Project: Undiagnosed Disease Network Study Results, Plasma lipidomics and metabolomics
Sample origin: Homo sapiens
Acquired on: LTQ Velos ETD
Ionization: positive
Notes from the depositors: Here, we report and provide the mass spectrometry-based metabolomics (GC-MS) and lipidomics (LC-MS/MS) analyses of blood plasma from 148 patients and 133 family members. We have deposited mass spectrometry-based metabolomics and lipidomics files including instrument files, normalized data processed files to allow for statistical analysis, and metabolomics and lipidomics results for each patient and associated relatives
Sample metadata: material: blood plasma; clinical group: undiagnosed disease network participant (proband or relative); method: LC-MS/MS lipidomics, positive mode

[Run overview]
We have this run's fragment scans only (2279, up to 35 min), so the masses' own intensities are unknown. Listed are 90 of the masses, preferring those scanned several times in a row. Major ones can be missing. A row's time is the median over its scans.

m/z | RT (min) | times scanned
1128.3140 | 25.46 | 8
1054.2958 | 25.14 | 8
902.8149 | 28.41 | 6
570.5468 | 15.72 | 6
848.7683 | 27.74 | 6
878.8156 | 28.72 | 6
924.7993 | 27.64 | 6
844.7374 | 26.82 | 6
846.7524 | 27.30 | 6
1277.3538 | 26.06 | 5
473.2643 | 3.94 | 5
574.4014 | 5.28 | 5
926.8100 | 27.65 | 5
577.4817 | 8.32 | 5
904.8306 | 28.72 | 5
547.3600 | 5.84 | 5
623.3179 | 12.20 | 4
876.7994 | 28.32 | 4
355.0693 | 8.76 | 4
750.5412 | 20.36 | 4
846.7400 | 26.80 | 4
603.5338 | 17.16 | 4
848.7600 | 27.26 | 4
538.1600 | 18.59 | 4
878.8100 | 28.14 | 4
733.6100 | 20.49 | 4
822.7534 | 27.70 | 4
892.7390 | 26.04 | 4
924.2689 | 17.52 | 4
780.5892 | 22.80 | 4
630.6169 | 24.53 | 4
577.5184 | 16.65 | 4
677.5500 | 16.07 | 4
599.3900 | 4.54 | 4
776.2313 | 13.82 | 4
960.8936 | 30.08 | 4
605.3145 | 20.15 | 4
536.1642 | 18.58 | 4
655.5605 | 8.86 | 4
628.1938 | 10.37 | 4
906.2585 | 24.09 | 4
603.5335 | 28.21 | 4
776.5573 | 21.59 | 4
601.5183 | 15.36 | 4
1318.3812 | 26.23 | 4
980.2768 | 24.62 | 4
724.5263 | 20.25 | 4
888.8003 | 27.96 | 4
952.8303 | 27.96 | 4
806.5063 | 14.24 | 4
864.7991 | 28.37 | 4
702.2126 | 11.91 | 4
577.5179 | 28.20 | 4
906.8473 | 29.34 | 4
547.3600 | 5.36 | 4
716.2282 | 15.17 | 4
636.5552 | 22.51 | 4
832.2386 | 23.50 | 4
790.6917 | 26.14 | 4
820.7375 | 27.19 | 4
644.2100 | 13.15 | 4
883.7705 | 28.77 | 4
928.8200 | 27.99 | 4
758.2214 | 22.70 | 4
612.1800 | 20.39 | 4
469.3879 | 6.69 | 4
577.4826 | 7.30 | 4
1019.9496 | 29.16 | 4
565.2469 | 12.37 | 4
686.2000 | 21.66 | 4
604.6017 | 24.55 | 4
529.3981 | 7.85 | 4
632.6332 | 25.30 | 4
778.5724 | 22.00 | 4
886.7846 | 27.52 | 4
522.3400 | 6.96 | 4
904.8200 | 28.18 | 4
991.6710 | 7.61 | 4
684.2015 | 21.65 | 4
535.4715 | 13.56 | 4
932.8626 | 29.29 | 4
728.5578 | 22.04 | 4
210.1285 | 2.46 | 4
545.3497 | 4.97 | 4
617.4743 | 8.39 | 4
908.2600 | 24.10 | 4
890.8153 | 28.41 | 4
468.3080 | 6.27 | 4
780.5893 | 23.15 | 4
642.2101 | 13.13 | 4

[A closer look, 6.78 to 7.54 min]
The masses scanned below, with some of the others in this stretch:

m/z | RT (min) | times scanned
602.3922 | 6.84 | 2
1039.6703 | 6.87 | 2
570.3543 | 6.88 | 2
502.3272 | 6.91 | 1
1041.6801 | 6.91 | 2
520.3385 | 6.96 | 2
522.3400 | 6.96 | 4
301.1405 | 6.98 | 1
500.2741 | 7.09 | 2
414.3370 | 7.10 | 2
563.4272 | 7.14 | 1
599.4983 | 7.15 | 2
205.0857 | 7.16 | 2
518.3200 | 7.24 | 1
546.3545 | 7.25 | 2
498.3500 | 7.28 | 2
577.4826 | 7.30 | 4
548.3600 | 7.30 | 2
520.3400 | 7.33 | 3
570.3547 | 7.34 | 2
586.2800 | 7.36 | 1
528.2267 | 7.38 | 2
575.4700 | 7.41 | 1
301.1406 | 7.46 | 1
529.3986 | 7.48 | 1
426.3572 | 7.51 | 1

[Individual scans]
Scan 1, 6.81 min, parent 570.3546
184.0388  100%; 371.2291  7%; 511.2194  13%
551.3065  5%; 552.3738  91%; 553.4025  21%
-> Composition C30H53NO7P+; not identified further. A better scan would help confirm this. Some main peaks are unassigned, so the spectrum may be mixed.

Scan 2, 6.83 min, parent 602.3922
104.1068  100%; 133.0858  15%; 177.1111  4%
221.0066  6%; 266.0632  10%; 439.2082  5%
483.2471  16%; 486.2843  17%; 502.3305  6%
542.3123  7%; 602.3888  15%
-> By mass alone: 133.0858 C6H13O3+, 104.1068 C5H14NO+. Formula: undetermined. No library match.

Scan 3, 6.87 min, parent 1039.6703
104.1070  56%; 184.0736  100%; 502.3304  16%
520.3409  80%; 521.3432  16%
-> Best ion formula, uncertain: C52H101N2O14P2+. Likely class: Glycerophospholipids.
Fragment ions:
- 104.1070: C5H14NO+
- 184.0736: C5H15NO4P+

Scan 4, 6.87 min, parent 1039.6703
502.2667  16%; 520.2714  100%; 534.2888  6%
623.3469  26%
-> Best ion formula, uncertain: C52H101N2O14P2+. A better scan would help confirm this. Some main peaks are unassigned, so the spectrum may be mixed.

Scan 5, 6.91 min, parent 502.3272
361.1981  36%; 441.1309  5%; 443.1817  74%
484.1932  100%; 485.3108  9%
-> Best ion formula, uncertain: C26H49NO6P+. A better scan would help confirm this. Some main peaks are unassigned, so the spectrum may be mixed.

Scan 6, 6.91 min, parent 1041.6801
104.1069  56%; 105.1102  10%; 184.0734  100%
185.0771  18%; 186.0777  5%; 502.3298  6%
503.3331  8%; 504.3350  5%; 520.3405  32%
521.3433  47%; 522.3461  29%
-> Best ion formula, uncertain: C52H101N2O14P2+. What was isolated is the M+2 isotope of that ion.

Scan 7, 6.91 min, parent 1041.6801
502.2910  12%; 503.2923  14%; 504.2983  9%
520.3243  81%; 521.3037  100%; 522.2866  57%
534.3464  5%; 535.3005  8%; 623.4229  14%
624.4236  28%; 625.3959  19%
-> Best ion formula, uncertain: C52H101N2O14P2+. What was isolated is the M+2 isotope of that ion.

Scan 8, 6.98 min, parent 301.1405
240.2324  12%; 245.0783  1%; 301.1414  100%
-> Composition C16H22NaO4+; not identified further. Another ion of the same compound would help confirm this.

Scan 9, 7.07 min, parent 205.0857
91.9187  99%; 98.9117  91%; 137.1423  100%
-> Best ion formula, uncertain: C12H13O3+.

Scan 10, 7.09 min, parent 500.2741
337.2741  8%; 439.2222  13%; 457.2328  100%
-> A weak lead: LPE 18:2, C23H44NO7P, [M+Na]+.
Fragment ions:
- 337.2741: C21H37O3+ (loss of C2H7NNaO4P)
- 439.2222: C21H37NaO6P+ (loss of C2H7NO)
- 457.2328: C21H39NaO7P+ (loss of C2H5N)

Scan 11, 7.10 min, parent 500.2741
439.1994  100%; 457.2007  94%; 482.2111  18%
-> Composition C23H44NNaO7P+; not identified further. A better scan would help confirm this. Some main peaks are unassigned, so the spectrum may be mixed.

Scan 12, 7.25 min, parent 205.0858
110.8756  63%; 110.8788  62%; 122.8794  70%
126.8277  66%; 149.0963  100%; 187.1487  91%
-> Best ion formula, uncertain: C12H13O3+.

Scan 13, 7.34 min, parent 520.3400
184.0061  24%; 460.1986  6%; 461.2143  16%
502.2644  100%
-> Composition C26H51NO7P+; not identified further. A better scan would help confirm this. Some main peaks are unassigned, so the spectrum may be mixed.

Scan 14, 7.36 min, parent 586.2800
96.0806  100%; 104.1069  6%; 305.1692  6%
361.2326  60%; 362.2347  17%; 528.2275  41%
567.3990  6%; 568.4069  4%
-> By mass alone: 104.1069 C5H14NO+, 96.0806 C6H10N+. Formula: undetermined. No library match.

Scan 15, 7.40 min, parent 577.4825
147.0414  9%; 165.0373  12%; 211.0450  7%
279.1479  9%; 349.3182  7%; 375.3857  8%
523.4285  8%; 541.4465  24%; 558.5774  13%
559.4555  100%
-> Best ion formula, uncertain: C36H65O5+. A better scan would help confirm this. Some main peaks are unassigned, so the spectrum may be mixed.

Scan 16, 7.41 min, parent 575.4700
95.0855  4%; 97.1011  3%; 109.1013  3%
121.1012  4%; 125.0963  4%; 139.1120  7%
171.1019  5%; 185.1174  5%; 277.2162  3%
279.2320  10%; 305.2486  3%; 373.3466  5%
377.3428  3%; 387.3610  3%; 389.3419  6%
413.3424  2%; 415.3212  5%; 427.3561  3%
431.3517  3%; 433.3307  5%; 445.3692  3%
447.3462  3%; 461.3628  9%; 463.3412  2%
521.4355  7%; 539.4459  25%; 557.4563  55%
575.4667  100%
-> By mass alone: 171.1019 C9H15O3+, 139.1120 C9H15O+, 125.0963 C8H13O+, 121.1012 C9H13+, 109.1013 C8H13+, 97.1011 C7H13+, 95.0855 C7H11+. Formula: undetermined. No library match.

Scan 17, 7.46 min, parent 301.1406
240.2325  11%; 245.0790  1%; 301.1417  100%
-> Composition C16H22NaO4+; not identified further. Another ion of the same compound would help confirm this.

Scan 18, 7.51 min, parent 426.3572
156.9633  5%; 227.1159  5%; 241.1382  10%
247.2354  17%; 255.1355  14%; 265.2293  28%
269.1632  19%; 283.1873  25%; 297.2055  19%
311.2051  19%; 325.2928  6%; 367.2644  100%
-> Best ion formula, uncertain: C25H48NO4+. A better scan would help confirm this. Some main peaks are unassigned, so the spectrum may be mixed.

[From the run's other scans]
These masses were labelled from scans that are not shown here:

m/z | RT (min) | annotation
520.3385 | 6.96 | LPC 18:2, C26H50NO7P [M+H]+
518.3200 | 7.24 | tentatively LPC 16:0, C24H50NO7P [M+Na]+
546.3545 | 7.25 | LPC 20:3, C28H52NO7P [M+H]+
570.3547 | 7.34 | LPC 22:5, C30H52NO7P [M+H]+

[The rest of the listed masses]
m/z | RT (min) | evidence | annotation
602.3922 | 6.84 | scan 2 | unknown
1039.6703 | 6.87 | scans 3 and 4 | tentatively C52H101N2O14P2+
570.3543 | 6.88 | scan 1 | probably C30H53NO7P+ (the spectrum may be mixed)
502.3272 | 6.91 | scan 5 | tentatively C26H49NO6P+ (the spectrum may be mixed)
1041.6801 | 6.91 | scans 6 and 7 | perhaps an isotope peak of C52H101N2O14P2+
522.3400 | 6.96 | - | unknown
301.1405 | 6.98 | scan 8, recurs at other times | probably C16H22NaO4+ (perhaps background, or a peak's tail)
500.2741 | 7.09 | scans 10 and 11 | tentatively LPE 18:2, C23H44NO7P [M+Na]+
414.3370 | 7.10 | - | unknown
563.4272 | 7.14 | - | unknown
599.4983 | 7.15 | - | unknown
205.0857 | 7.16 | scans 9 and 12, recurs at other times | tentatively C12H13O3+ (perhaps background, or a peak's tail)
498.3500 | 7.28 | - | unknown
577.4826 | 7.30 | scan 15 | tentatively C36H65O5+ (the spectrum may be mixed)
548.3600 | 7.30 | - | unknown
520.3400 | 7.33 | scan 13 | probably C26H51NO7P+ (the spectrum may be mixed)
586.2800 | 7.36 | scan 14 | unknown
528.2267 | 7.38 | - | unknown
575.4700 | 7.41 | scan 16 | unknown
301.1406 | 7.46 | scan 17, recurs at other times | probably C16H22NaO4+ (perhaps background, or a peak's tail)
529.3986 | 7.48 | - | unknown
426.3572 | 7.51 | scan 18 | tentatively C25H48NO4+ (the spectrum may be mixed)